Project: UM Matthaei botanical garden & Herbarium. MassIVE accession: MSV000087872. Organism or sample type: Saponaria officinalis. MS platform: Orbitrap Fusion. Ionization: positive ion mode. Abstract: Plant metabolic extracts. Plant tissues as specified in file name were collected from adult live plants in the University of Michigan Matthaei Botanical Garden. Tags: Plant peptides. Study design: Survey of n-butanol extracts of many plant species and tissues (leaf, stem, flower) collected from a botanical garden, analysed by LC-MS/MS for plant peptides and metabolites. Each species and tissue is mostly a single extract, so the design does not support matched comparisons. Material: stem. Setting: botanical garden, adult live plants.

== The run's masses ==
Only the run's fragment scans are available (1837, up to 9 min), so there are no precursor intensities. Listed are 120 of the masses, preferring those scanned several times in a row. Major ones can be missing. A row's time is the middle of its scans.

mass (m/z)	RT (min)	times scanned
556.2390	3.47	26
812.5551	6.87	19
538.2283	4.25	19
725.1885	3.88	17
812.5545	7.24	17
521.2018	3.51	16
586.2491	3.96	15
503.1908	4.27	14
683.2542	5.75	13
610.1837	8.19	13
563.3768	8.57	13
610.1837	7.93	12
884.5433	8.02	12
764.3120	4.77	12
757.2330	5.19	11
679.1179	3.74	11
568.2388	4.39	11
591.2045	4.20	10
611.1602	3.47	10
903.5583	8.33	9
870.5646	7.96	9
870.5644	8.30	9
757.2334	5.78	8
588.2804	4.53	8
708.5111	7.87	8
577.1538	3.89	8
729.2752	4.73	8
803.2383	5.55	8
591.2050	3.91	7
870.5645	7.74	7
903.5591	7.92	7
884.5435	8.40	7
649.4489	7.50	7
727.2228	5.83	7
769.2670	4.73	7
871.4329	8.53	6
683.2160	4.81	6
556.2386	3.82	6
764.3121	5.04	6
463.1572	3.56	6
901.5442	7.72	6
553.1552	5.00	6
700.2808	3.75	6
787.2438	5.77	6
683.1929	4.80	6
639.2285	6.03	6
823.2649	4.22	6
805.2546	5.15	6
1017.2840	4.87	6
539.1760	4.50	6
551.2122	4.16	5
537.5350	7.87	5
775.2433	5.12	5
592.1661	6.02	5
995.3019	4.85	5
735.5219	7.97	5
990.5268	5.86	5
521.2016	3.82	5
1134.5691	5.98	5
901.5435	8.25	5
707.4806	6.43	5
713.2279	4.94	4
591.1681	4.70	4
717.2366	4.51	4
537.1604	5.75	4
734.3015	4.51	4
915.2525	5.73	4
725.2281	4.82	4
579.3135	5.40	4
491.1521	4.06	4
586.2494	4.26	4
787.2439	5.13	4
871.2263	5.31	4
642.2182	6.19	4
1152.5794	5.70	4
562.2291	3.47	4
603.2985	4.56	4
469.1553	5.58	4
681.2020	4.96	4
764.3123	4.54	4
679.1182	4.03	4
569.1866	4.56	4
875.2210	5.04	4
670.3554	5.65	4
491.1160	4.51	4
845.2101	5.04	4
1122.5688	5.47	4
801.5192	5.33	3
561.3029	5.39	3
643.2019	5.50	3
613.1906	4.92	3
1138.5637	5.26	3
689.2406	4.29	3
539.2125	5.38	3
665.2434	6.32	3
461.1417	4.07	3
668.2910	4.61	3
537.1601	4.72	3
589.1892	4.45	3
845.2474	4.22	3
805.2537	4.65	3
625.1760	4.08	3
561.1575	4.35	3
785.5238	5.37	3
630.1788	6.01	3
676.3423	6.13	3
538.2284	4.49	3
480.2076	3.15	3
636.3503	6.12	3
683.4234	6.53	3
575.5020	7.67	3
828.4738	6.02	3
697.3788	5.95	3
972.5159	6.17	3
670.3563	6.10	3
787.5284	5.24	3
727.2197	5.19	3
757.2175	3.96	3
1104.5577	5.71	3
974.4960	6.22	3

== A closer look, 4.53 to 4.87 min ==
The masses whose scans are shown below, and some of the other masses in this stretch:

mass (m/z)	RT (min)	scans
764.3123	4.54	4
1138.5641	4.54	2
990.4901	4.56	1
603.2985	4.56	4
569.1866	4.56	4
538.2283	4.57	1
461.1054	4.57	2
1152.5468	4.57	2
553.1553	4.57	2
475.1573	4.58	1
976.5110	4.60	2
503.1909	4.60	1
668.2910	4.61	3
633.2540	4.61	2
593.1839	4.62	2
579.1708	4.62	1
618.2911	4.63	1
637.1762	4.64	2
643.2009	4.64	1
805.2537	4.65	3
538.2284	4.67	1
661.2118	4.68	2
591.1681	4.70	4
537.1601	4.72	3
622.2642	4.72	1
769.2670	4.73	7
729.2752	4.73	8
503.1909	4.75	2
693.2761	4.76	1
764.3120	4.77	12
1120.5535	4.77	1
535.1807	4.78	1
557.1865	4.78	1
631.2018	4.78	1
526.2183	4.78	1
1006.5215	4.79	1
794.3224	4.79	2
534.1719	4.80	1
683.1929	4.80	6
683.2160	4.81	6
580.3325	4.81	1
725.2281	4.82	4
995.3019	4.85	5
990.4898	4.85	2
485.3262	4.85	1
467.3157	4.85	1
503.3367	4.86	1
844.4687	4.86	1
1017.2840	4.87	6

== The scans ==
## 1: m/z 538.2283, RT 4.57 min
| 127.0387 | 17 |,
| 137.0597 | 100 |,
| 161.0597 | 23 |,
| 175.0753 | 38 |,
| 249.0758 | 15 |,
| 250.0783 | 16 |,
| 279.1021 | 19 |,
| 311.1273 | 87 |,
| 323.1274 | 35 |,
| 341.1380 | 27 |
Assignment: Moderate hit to Dehydrodiconiferyl alcohol 4-O-beta-D-glucopyranoside, O(c1ccc(C2Oc3c(OC)cc(C=CCO)cc3C2CO)cc1OC)C1OC(CO)C(O)C(O)C1O; C26H32O11 as [M+NH4]+. The formula is firmer than the structure.
Peak assignments:
137.0597: C8H9O2+
161.0597: C10H9O2+
175.0753: C11H11O2+
279.1021: C18H15O3+
311.1273: C19H19O4+
341.1380: C20H21O5+ (C6H15NO6 lost)

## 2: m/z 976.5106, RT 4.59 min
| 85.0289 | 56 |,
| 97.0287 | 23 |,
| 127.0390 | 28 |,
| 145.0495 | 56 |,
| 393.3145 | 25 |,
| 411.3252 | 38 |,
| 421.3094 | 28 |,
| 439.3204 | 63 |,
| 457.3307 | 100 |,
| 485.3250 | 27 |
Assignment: C47H78NO20+; most likely C47H74O20 as [M+NH4]+. No structure assigned. Class: Prenol lipids.
Peak assignments:
85.0289: C4H5O2+
97.0287: C5H5O2+
145.0495: C6H9O4+
393.3145: C28H41O+
411.3252: C28H43O2+
421.3094: C29H41O2+
439.3204: C29H43O3+
457.3307: C29H45O4+
485.3250: C30H45O5+

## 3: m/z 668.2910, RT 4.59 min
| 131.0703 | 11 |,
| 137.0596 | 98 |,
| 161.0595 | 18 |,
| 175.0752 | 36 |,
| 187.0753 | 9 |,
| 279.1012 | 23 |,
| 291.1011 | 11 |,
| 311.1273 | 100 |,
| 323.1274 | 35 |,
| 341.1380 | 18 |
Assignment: C32H46NO14+; most likely C32H42O14 as [M+NH4]+. No structure assigned. Class: 2-arylbenzofuran flavonoids.
Peak assignments:
131.0703: C6H11O3+
137.0596: C8H9O2+
161.0595: C10H9O2+
175.0752: C11H11O2+
187.0753: C12H11O2+
279.1012: C18H15O3+
291.1011: C19H15O3+
311.1273: C19H19O4+
323.1274: C20H19O4+
341.1380: C20H21O5+

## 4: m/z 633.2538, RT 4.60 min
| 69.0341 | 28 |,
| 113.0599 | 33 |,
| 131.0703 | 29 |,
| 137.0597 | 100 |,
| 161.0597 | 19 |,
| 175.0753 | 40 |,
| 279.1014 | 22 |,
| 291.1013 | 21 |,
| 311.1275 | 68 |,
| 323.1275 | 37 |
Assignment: Elutes with scan 3, and the two masses fit one molecule, C32H42O14, as [M+NH4]+ there and [M+H-H2O]+ here. That would make the ion C32H41O13+.
Peak assignments:
69.0341: C4H5O+
113.0599: C6H9O2+
131.0703: C6H11O3+
137.0597: C8H9O2+
161.0597: C10H9O2+
175.0753: C11H11O2+
279.1014: C18H15O3+
291.1013: C19H15O3+
311.1275: C19H19O4+
323.1275: C20H19O4+

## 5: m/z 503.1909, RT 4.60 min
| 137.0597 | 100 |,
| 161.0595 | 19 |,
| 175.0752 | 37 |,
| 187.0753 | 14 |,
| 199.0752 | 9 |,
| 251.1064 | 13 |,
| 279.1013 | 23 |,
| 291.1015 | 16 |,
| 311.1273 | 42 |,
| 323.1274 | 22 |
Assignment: Comes out with scan 1, and together they fit one molecule, C26H32O11, as [M+NH4]+ there and [M+H-H2O]+ here. So this ion is probably C26H31O10+.
Peak assignments:
137.0597: C8H9O2+
161.0595: C10H9O2+
175.0752: C11H11O2+
187.0753: C12H11O2+
199.0752: C13H11O2+
251.1064: C17H15O2+
279.1013: C18H15O3+
291.1015: C19H15O3+
311.1273: C19H19O4+ (C7H12O6 lost)
323.1274: C20H19O4+ (C6H12O6 lost)

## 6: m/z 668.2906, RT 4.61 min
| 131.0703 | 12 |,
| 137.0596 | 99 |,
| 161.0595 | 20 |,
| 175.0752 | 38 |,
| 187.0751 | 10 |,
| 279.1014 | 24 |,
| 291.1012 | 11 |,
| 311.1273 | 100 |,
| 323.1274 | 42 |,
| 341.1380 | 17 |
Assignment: C32H46NO14+; most likely C32H42O14 as [M+NH4]+. No structure assigned. Class: 2-arylbenzofuran flavonoids.
Peak assignments:
131.0703: C6H11O3+
137.0596: C8H9O2+
161.0595: C10H9O2+
175.0752: C11H11O2+
187.0751: C12H11O2+
279.1014: C18H15O3+
291.1012: C19H15O3+
311.1273: C19H19O4+
323.1274: C20H19O4+
341.1380: C20H21O5+

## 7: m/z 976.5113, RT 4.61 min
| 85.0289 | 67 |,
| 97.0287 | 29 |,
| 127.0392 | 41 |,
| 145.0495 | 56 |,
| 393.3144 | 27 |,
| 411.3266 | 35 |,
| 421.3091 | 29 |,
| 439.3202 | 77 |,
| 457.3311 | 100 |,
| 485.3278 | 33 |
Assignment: Ion formula C47H78NO20+; adduct and structure open. Class: Prenol lipids.
Peak assignments:
85.0289: C4H5O2+
97.0287: C5H5O2+
145.0495: C6H9O4+
393.3144: C28H41O+
411.3266: C28H43O2+
421.3091: C29H41O2+
439.3202: C29H43O3+
457.3311: C29H45O4+
485.3278: C33H43NO2+•

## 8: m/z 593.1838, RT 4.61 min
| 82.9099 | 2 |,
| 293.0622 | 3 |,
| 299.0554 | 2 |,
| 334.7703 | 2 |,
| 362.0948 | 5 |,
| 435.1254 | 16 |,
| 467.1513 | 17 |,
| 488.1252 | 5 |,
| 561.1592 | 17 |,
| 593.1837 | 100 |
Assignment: C26H34NaO14+; most likely C26H34O14 as [M+Na]+. No structure assigned.
Peak assignments:
299.0554: C16H11O6+
435.1254: C19H24NaO10+ (C7H10O4 lost)
467.1513: C20H28NaO11+ (C6H6O3 lost)
561.1592: C25H30NaO13+ (CH4O lost)
593.1837: C26H34NaO14+ precursor

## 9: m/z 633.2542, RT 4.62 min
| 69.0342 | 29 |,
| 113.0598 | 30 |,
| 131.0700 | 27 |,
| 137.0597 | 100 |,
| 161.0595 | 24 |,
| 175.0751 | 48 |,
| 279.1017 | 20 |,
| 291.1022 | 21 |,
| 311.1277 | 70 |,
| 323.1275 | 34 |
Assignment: Appears at about the same time as scan 3, and together they fit one molecule, C32H42O14, as [M+NH4]+ there and [M+H-H2O]+ here. The ion is then C32H41O13+.
Peak assignments:
69.0342: C4H5O+
113.0598: C6H9O2+
131.0700: C6H11O3+
137.0597: C8H9O2+
161.0595: C10H9O2+
175.0751: C11H11O2+
279.1017: C18H15O3+
291.1022: C19H15O3+
311.1277: C19H19O4+
323.1275: C20H19O4+

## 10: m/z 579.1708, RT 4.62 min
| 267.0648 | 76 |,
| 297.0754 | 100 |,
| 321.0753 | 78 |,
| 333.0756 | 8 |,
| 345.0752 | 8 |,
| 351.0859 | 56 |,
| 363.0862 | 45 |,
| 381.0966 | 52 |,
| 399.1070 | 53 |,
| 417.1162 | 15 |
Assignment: C27H31O14+; most likely C27H30O14 as [M+H]+. No structure assigned. Class: Flavonoids.
Peak assignments:
267.0648: C16H11O4+
297.0754: C17H13O5+
321.0753: C19H13O5+
351.0859: C20H15O6+
381.0966: C21H17O7+ (C6H14O7 lost)
399.1070: C21H19O8+ (C6H12O6 lost)

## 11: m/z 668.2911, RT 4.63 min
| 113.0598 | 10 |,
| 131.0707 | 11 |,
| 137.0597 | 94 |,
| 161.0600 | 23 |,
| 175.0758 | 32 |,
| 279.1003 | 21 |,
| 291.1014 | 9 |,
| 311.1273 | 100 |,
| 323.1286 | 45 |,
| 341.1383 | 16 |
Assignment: C32H46NO14+; most likely C32H42O14 as [M+NH4]+. No structure assigned. Class: 2-arylbenzofuran flavonoids.
Peak assignments:
113.0598: C6H9O2+
131.0707: C6H11O3+
137.0597: C8H9O2+
161.0600: C10H9O2+
175.0758: C11H11O2+
291.1014: C19H15O3+
311.1273: C19H19O4+
323.1286: C20H19O4+
341.1383: C20H21O5+

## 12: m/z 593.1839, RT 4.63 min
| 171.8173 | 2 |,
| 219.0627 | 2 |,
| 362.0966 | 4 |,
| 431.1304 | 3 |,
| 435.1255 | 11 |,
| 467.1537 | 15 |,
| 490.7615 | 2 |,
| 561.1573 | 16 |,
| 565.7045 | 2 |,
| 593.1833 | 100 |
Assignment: C26H34NaO14+; most likely C26H34O14 as [M+Na]+. No structure assigned.
Peak assignments:
219.0627: C10H12NaO4+
362.0966: C16H19NaO8+•
431.1304: C20H24NaO9+ (C6H10O5 lost)
435.1255: C19H24NaO10+ (C7H10O4 lost)
561.1573: C25H30NaO13+ (CH4O lost)
593.1833: C26H34NaO14+ precursor

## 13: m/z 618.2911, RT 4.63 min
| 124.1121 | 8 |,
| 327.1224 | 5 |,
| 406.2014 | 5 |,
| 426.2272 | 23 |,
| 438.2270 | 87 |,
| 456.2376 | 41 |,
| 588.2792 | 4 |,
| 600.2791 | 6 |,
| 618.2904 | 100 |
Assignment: Tentative composition C32H44NO11+.
Peak assignments:
124.1121: C8H14N+
327.1224: C19H19O5+
406.2014: C25H28NO4+
426.2272: C25H32NO5+ (C7H12O6 lost)
438.2270: C26H32NO5+ (C6H12O6 lost)
456.2376: C26H34NO6+ (C6H10O5 lost)
588.2792: C31H42NO10+ (CH2O lost)
600.2791: C32H42NO10+ (H2O lost)
618.2904: C32H44NO11+ precursor

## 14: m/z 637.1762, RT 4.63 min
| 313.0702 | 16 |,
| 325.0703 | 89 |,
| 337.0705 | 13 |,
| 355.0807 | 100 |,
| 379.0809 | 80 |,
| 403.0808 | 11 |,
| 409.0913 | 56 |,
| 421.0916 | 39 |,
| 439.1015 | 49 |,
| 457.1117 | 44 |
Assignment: C29H33O16+; most likely C29H32O16 as [M+H]+. No structure assigned.
Peak assignments:
313.0702: C17H13O6+
325.0703: C18H13O6+
337.0705: C19H13O6+
355.0807: C19H15O7+
379.0809: C21H15O7+
409.0913: C22H17O8+
439.1015: C23H19O9+ (C6H14O7 lost)
457.1117: C23H21O10+ (C6H12O6 lost)

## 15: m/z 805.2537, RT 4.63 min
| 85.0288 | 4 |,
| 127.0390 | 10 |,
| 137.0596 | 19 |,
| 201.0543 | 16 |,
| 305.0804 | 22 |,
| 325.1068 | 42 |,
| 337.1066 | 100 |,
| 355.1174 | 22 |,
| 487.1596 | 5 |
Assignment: Small ions: 137.0596 C8H9O2+.

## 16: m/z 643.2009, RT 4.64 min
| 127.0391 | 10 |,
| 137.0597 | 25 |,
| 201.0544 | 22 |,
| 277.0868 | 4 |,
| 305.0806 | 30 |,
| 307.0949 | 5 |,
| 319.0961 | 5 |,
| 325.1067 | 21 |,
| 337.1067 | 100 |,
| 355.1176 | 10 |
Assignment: C32H35O14+; most likely C32H34O14 as [M+H]+. No structure assigned.
Chance of each structure for C32H34O14 [M+H]+:
COc1cc(C2Oc3c(OC)cc(C=CC(=O)OCC4OC(Oc5c(C)occc5=O)C(O)C(O)C4O)cc3C2CO)ccc1O (in silico), p=0.12
other, p=0.88
Peak assignments:
137.0597: C8H9O2+
201.0544: C12H9O3+
277.0868: C18H13O3+
305.0806: C19H13O4+
319.0961: C20H15O4+
325.1067: C19H17O5+
337.1067: C20H17O5+
355.1176: C20H19O6+

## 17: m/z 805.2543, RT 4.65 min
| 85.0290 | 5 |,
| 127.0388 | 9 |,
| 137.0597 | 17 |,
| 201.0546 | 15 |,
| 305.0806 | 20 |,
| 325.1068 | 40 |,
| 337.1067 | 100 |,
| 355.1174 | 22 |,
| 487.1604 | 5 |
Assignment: Small ions: 137.0597 C8H9O2+.

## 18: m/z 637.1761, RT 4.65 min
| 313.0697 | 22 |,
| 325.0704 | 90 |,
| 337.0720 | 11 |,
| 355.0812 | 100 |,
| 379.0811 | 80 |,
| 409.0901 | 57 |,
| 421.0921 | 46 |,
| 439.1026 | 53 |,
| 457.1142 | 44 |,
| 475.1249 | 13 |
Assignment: C29H33O16+; most likely C29H32O16 as [M+H]+. No structure assigned.
Peak assignments:
313.0697: C17H13O6+
325.0704: C18H13O6+
355.0812: C19H15O7+
379.0811: C21H15O7+
439.1026: C23H19O9+ (C6H14O7 lost)
457.1142: C23H21O10+ (C6H12O6 lost)
475.1249: C23H23O11+ (C6H10O5 lost)

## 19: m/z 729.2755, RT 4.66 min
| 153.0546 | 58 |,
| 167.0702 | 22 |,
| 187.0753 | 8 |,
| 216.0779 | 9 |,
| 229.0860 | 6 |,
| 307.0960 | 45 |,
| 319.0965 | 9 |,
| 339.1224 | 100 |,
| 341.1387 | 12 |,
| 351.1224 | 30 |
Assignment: Ion formula C37H45O15+; adduct and structure open.
Peak assignments:
153.0546: C8H9O3+
167.0702: C9H11O3+
187.0753: C12H11O2+
229.0860: C14H13O3+
307.0960: C19H15O4+
319.0965: C20H15O4+
339.1224: C20H19O5+
341.1387: C20H21O5+
351.1224: C21H19O5+

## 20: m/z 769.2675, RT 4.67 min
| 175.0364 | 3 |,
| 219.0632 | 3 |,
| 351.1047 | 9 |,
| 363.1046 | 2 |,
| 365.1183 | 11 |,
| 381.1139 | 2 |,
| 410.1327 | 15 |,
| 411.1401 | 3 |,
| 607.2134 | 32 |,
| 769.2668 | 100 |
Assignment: C37H46NaO16+; most likely C37H46O16 as [M+Na]+. No structure assigned.
Chance of each structure for C37H46O16 [M+Na]+:
COc1cc(C2OCC3C(c4cc(OC)c(OC(CO)C(O)c5ccc(OC6OC(CO)C(O)C(O)C6O)c(OC)c5)c(OC)c4)OCC23)ccc1O (in silico), p=0.14
COc1cc(C2OC(c3cc(OC)c(OC(CO)C(O)c4ccc(OC5OC(CO)C(O)C(O)C5O)c(OC)c4)c(OC)c3)C3COCC23)ccc1O, p=0.04
other, p=0.82
Peak assignments:
175.0364: C8H8NaO3+
219.0632: C10H12NaO4+
351.1047: C15H20NaO8+
363.1046: C16H20NaO8+
410.1327: C21H23NaO7+•
607.2134: C31H36NaO11+ (C6H10O5 lost)
769.2668: C37H46NaO16+ precursor

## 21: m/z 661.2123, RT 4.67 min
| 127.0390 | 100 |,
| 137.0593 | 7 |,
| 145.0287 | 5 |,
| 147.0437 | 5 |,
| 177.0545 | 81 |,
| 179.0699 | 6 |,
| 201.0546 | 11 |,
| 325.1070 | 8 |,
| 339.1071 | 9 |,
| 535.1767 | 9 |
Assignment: Tentative composition C32H37O15+.
Peak assignments:
137.0593: C8H9O2+
145.0287: C9H5O2+
147.0437: C9H7O2+
177.0545: C10H9O3+
179.0699: C10H11O3+
201.0546: C12H9O3+
325.1070: C19H17O5+
339.1071: C16H19O8+

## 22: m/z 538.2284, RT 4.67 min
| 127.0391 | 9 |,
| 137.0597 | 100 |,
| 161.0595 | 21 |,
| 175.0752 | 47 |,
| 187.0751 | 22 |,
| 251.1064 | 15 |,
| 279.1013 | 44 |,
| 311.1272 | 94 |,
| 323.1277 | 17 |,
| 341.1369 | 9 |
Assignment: [M+NH4]+ of C26H32O11. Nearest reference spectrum Dehydrodiconiferyl alcohol 4-O-beta-D-glucopyranoside, COc1cc(C2Oc3c(OC)cc(C=CCO)cc3C2CO)ccc1OC1OC(CO)C(O)C(O)C1O; the fit is partial, so an isomer is as likely.
Peak assignments:
137.0597: C8H9O2+
161.0595: C10H9O2+
175.0752: C11H11O2+
187.0751: C12H11O2+
251.1064: C17H15O2+
279.1013: C18H15O3+
311.1272: C19H19O4+

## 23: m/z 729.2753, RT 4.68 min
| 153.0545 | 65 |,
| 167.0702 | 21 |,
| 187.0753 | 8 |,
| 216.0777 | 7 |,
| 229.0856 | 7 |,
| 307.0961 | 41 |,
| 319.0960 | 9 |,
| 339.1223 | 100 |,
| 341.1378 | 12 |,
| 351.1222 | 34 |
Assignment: Ion formula C37H45O15+; adduct and structure open.
Peak assignments:
153.0545: C8H9O3+
167.0702: C9H11O3+
187.0753: C12H11O2+
229.0856: C14H13O3+
307.0961: C19H15O4+
319.0960: C20H15O4+
339.1223: C20H19O5+
341.1378: C20H21O5+
351.1222: C21H19O5+

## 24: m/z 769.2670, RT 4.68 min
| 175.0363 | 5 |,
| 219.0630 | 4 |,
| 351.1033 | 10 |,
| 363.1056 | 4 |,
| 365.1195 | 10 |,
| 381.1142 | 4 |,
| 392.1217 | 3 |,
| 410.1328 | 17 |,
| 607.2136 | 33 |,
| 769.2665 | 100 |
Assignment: C37H46NaO16+; most likely C37H46O16 as [M+Na]+. No structure assigned.
Chance of each structure for C37H46O16 [M+Na]+:
COc1cc(C2OCC3C(c4cc(OC)c(OC(CO)C(O)c5ccc(OC6OC(CO)C(O)C(O)C6O)c(OC)c5)c(OC)c4)OCC23)ccc1O (in silico), p=0.14
COc1cc(C2OC(c3cc(OC)c(OC(CO)C(O)c4ccc(OC5OC(CO)C(O)C(O)C5O)c(OC)c4)c(OC)c3)C3COCC23)ccc1O, p=0.04
other, p=0.82
Peak assignments:
175.0363: C8H8NaO3+
219.0630: C10H12NaO4+
363.1056: C16H20NaO8+
410.1328: C21H23NaO7+•
607.2136: C31H36NaO11+ (C6H10O5 lost)
769.2665: C37H46NaO16+ precursor

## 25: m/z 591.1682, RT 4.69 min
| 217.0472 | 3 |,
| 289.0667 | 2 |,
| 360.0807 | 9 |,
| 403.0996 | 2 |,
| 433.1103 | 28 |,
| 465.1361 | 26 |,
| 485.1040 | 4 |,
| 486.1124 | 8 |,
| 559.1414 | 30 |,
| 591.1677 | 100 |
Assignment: C26H32NaO14+; most likely C26H32O14 as [M+Na]+. No structure assigned.
Peak assignments:
217.0472: C10H10NaO4+
360.0807: C16H17NaO8+•
403.0996: C18H20NaO9+ (C8H12O5 lost)
433.1103: C19H22NaO10+ (C7H10O4 lost)
465.1361: C20H26NaO11+ (C6H6O3 lost)
485.1040: C22H22NaO11+ (C4H10O3 lost)
486.1124: C22H23NaO11+•
559.1414: C25H28NaO13+ (CH4O lost)
591.1677: C26H32NaO14+ precursor

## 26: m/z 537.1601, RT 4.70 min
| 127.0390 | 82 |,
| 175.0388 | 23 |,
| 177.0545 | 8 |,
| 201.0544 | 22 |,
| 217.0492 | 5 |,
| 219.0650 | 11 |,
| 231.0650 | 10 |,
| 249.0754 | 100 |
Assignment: Ion formula C25H29O13+; adduct and structure open.
Peak assignments:
175.0388: C10H7O3+
177.0545: C10H9O3+
201.0544: C12H9O3+
217.0492: C12H9O4+
219.0650: C12H11O4+
231.0650: C13H11O4+
249.0754: C13H13O5+

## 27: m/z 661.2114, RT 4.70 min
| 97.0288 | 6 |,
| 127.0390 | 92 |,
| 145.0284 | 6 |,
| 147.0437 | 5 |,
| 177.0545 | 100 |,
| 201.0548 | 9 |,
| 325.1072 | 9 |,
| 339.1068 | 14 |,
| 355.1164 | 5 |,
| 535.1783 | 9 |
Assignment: Tentative composition C32H37O15+.
Peak assignments:
97.0288: C5H5O2+
145.0284: C9H5O2+
147.0437: C9H7O2+
177.0545: C10H9O3+
201.0548: C12H9O3+
325.1072: C19H17O5+
339.1068: C16H19O8+

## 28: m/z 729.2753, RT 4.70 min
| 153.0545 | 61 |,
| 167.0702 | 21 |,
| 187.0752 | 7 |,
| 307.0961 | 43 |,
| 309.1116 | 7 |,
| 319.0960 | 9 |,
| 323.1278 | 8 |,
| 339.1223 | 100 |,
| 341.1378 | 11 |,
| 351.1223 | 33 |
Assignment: Ion formula C37H45O15+; adduct and structure open.
Peak assignments:
153.0545: C8H9O3+
167.0702: C9H11O3+
187.0752: C12H11O2+
307.0961: C19H15O4+
309.1116: C19H17O4+
319.0960: C20H15O4+
323.1278: C20H19O4+
339.1223: C20H19O5+
341.1378: C20H21O5+
351.1223: C21H19O5+

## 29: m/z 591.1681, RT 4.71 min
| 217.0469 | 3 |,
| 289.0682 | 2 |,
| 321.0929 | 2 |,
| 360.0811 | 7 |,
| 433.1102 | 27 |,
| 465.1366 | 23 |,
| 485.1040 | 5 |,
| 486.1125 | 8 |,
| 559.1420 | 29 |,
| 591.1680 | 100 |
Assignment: C26H32NaO14+; most likely C26H32O14 as [M+Na]+. No structure assigned.
Peak assignments:
217.0469: C10H10NaO4+
289.0682: C13H14NaO6+
360.0811: C16H17NaO8+•
433.1102: C19H22NaO10+ (C7H10O4 lost)
465.1366: C20H26NaO11+ (C6H6O3 lost)
485.1040: C22H22NaO11+ (C4H10O3 lost)
486.1125: C22H23NaO11+•
559.1420: C25H28NaO13+ (CH4O lost)
591.1680: C26H32NaO14+ precursor

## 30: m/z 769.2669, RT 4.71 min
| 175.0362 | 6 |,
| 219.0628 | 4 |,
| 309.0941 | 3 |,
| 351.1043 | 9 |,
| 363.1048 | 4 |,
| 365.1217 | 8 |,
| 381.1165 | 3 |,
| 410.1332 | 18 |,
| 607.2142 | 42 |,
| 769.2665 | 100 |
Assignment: C37H46NaO16+; most likely C37H46O16 as [M+Na]+. No structure assigned.
Chance of each structure for C37H46O16 [M+Na]+:
COc1cc(C2OCC3C(c4cc(OC)c(OC(CO)C(O)c5ccc(OC6OC(CO)C(O)C(O)C6O)c(OC)c5)c(OC)c4)OCC23)ccc1O (in silico), p=0.14
COc1cc(C2OC(c3cc(OC)c(OC(CO)C(O)c4ccc(OC5OC(CO)C(O)C(O)C5O)c(OC)c4)c(OC)c3)C3COCC23)ccc1O, p=0.04
other, p=0.82
Peak assignments:
175.0362: C8H8NaO3+
219.0628: C10H12NaO4+
309.0941: C13H18NaO7+
351.1043: C15H20NaO8+
363.1048: C16H20NaO8+
365.1217: C16H22NaO8+
381.1165: C16H22NaO9+
410.1332: C21H23NaO7+•
607.2142: C31H36NaO11+ (C6H10O5 lost)
769.2665: C37H46NaO16+ precursor

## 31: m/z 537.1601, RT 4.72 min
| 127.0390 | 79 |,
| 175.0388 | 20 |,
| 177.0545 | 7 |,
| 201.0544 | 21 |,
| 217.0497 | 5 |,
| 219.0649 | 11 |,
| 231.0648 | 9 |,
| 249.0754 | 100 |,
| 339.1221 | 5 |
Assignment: C25H29O13+; most likely C25H28O13 as [M+H]+. No structure assigned.
Peak assignments:
175.0388: C10H7O3+
177.0545: C10H9O3+
201.0544: C12H9O3+
217.0497: C12H9O4+
219.0649: C12H11O4+
231.0648: C13H11O4+
249.0754: C13H13O5+
339.1221: C20H19O5+ (C5H10O8 lost)

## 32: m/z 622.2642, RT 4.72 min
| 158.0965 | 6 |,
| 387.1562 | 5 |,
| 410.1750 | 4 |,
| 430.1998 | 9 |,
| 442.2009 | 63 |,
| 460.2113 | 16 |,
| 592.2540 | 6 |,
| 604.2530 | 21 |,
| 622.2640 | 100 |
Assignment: Losses from the precursor: H2O to 604.2530, C6H10O5 to 460.2113, C6H12O6 to 442.2009. Small ions: 158.0965 C11H12N+.

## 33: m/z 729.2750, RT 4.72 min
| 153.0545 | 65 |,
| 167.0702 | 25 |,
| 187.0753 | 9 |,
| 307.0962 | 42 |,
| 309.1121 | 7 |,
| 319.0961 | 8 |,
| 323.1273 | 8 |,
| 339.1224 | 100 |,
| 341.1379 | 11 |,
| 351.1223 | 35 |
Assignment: Ion formula C37H45O15+; adduct and structure open.
Peak assignments:
153.0545: C8H9O3+
167.0702: C9H11O3+
187.0753: C12H11O2+
307.0962: C19H15O4+
309.1121: C19H17O4+
319.0961: C20H15O4+
323.1273: C20H19O4+
339.1224: C20H19O5+
341.1379: C20H21O5+
351.1223: C21H19O5+

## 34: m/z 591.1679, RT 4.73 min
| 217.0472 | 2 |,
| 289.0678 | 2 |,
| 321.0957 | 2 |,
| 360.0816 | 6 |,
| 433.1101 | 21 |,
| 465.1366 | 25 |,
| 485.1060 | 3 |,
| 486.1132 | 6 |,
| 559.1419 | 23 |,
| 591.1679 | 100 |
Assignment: C26H32NaO14+; most likely C26H32O14 as [M+Na]+. No structure assigned.
Peak assignments:
217.0472: C10H10NaO4+
289.0678: C13H14NaO6+
360.0816: C16H17NaO8+•
433.1101: C19H22NaO10+ (C7H10O4 lost)
465.1366: C20H26NaO11+ (C6H6O3 lost)
485.1060: C22H22NaO11+ (C4H10O3 lost)
486.1132: C22H23NaO11+•
559.1419: C25H28NaO13+ (CH4O lost)
591.1679: C26H32NaO14+ precursor

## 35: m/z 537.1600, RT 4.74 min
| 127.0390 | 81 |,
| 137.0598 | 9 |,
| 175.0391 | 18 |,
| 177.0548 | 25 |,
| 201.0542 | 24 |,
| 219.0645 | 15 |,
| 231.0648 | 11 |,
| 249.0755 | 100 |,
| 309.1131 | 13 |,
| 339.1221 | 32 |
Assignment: C25H29O13+; most likely C25H28O13 as [M+H]+. No structure assigned.
Peak assignments:
137.0598: C8H9O2+
175.0391: C10H7O3+
177.0548: C10H9O3+
201.0542: C12H9O3+
219.0645: C12H11O4+
231.0648: C13H11O4+
249.0755: C13H13O5+
309.1131: C19H17O4+
339.1221: C20H19O5+ (C5H10O8 lost)

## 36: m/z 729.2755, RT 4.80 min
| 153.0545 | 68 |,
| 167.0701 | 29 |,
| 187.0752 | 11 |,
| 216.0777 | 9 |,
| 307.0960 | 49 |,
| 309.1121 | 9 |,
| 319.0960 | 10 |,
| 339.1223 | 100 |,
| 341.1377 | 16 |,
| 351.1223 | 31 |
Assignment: Ion formula C37H45O15+; adduct and structure open.
Peak assignments:
153.0545: C8H9O3+
167.0701: C9H11O3+
187.0752: C12H11O2+
307.0960: C19H15O4+
309.1121: C19H17O4+
319.0960: C20H15O4+
339.1223: C20H19O5+
341.1377: C20H21O5+
351.1223: C21H19O5+

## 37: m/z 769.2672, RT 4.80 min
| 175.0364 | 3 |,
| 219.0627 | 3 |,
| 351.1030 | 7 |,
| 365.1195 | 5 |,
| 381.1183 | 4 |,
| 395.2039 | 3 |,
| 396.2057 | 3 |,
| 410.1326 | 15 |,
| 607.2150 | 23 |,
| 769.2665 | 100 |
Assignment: C37H46NaO16+; most likely C37H46O16 as [M+Na]+. No structure assigned.
Chance of each structure for C37H46O16 [M+Na]+:
COc1cc(C2OCC3C(c4cc(OC)c(OC(CO)C(O)c5ccc(OC6OC(CO)C(O)C(O)C6O)c(OC)c5)c(OC)c4)OCC23)ccc1O (in silico), p=0.14
COc1cc(C2OC(c3cc(OC)c(OC(CO)C(O)c4ccc(OC5OC(CO)C(O)C(O)C5O)c(OC)c4)c(OC)c3)C3COCC23)ccc1O, p=0.04
other, p=0.82
Peak assignments:
175.0364: C8H8NaO3+
219.0627: C10H12NaO4+
381.1183: C18H21O9+
395.2039: C19H32NaO7+
396.2057: C26H29NaO2+•
410.1326: C21H23NaO7+•
607.2150: C31H36NaO11+ (C6H10O5 lost)
769.2665: C37H46NaO16+ precursor

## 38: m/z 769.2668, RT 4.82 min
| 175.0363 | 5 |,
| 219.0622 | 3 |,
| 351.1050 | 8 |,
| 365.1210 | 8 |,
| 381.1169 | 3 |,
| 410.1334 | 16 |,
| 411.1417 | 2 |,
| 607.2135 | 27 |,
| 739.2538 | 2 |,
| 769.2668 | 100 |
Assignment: C37H46NaO16+; most likely C37H46O16 as [M+Na]+. No structure assigned.
Chance of each structure for C37H46O16 [M+Na]+:
COc1cc(C2OCC3C(c4cc(OC)c(OC(CO)C(O)c5ccc(OC6OC(CO)C(O)C(O)C6O)c(OC)c5)c(OC)c4)OCC23)ccc1O (in silico), p=0.14
COc1cc(C2OC(c3cc(OC)c(OC(CO)C(O)c4ccc(OC5OC(CO)C(O)C(O)C5O)c(OC)c4)c(OC)c3)C3COCC23)ccc1O, p=0.04
other, p=0.82
Peak assignments:
175.0363: C8H8NaO3+
219.0622: C10H12NaO4+
351.1050: C15H20NaO8+
365.1210: C16H22NaO8+
381.1169: C18H21O9+
410.1334: C21H23NaO7+•
411.1417: C21H24NaO7+
607.2135: C31H36NaO11+ (C6H10O5 lost)
769.2668: C37H46NaO16+ precursor

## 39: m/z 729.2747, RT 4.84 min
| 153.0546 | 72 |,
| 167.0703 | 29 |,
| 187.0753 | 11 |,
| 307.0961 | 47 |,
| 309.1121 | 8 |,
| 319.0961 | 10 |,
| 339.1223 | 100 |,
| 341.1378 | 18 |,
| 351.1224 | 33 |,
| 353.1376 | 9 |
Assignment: Ion formula C37H45O15+; adduct and structure open.
Peak assignments:
153.0546: C8H9O3+
167.0703: C9H11O3+
187.0753: C12H11O2+
307.0961: C19H15O4+
309.1121: C19H17O4+
319.0961: C20H15O4+
339.1223: C20H19O5+
341.1378: C20H21O5+
351.1224: C21H19O5+
353.1376: C21H21O5+

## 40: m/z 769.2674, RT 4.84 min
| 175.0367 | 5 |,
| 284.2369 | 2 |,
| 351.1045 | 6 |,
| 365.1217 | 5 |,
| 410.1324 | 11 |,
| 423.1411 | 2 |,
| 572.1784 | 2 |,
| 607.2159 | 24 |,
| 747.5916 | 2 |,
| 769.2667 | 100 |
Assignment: C37H46NaO16+; most likely C37H46O16 as [M+Na]+. No structure assigned.
Chance of each structure for C37H46O16 [M+Na]+:
COc1cc(C2OCC3C(c4cc(OC)c(OC(CO)C(O)c5ccc(OC6OC(CO)C(O)C(O)C6O)c(OC)c5)c(OC)c4)OCC23)ccc1O (in silico), p=0.14
COc1cc(C2OC(c3cc(OC)c(OC(CO)C(O)c4ccc(OC5OC(CO)C(O)C(O)C5O)c(OC)c4)c(OC)c3)C3COCC23)ccc1O, p=0.04
other, p=0.82
Peak assignments:
175.0367: C8H8NaO3+
351.1045: C15H20NaO8+
365.1217: C16H22NaO8+
423.1411: C22H24NaO7+
607.2159: C31H36NaO11+ (C6H10O5 lost)
769.2667: C37H46NaO16+ precursor

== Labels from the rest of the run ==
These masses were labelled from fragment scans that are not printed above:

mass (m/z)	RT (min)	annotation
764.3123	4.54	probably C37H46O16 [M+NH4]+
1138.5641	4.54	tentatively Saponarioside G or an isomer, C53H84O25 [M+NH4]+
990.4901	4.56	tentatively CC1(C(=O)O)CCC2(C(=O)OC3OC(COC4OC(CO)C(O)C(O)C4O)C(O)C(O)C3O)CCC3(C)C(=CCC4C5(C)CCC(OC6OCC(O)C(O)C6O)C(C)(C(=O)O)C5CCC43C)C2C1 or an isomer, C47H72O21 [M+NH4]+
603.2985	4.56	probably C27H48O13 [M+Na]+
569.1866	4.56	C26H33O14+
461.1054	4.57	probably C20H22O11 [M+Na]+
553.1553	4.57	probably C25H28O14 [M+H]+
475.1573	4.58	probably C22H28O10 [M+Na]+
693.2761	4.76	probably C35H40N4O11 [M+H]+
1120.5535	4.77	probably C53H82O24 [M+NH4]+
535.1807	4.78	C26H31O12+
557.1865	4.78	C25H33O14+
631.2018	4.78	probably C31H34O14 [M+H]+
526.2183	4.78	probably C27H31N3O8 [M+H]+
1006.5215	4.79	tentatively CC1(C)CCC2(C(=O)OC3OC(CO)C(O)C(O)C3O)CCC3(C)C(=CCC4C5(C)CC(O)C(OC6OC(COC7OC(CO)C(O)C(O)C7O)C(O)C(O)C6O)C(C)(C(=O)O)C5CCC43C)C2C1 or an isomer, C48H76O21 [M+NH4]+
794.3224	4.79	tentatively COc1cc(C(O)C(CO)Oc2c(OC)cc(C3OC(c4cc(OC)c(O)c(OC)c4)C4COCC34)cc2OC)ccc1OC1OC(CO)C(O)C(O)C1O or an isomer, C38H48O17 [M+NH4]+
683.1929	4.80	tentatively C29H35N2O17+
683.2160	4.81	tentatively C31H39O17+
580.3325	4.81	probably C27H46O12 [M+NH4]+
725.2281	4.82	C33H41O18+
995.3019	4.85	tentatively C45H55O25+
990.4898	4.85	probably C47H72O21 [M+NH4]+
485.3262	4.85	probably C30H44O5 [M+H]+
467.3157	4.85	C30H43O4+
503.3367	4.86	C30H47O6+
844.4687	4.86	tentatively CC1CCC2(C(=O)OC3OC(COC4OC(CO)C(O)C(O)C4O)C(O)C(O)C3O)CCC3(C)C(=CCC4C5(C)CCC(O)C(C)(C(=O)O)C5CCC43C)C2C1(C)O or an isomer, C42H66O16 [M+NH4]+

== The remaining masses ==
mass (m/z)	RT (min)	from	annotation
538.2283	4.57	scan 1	tentatively Dehydrodiconiferyl alcohol 4-O-beta-D-glucopyranoside or an isomer, C26H32O11 [M+NH4]+
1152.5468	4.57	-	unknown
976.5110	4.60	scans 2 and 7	probably C47H74O20 [M+NH4]+
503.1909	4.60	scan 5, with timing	probably [M+H-H2O]+ of the molecule that gives 538.2283 (C26H32O11)
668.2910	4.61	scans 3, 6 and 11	probably C32H42O14 [M+NH4]+
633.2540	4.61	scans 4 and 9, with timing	probably [M+H-H2O]+ of the molecule that gives 668.2910 (C32H42O14)
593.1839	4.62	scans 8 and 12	probably C26H34O14 [M+Na]+
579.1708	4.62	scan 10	probably C27H30O14 [M+H]+
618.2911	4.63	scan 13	tentatively C32H44NO11+
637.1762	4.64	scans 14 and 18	probably C29H32O16 [M+H]+
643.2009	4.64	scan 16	probably C32H34O14 [M+H]+
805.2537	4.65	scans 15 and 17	unknown
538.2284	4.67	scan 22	tentatively Dehydrodiconiferyl alcohol 4-O-beta-D-glucopyranoside or an isomer, C26H32O11 [M+NH4]+
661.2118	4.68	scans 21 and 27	tentatively C32H37O15+
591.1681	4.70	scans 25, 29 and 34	probably C26H32O14 [M+Na]+
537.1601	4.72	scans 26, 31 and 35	probably C25H28O13 [M+H]+
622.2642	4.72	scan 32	unknown
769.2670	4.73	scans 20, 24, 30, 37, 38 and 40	probably C37H46O16 [M+Na]+
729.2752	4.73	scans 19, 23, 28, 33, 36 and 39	C37H45O15+
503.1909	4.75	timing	probably [M+H-H2O]+ of the molecule that gives 538.2284 (C26H32O11)
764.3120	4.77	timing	probably [M+NH4]+ of the molecule that gives 769.2670 (C37H46O16)
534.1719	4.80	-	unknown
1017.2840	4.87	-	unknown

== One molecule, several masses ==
- At 4.57 min, 2 masses probably come from one molecule, tentatively Dehydrodiconiferyl alcohol 4-O-beta-D-glucopyranoside or an isomer (C26H32O11): 538.2283 [M+NH4]+ and 503.1909 [M+H-H2O]+.
- At 4.61 min, 2 masses probably come from one molecule, C32H42O14: 668.2910 [M+NH4]+ and 633.2540 [M+H-H2O]+.
- At 4.67 min, 2 masses probably come from one molecule, tentatively Dehydrodiconiferyl alcohol 4-O-beta-D-glucopyranoside or an isomer (C26H32O11): 538.2284 [M+NH4]+ and 503.1909 [M+H-H2O]+.
- At 4.73 min, 2 masses probably come from one molecule, C37H46O16: 769.2670 [M+Na]+ and 764.3120 [M+NH4]+.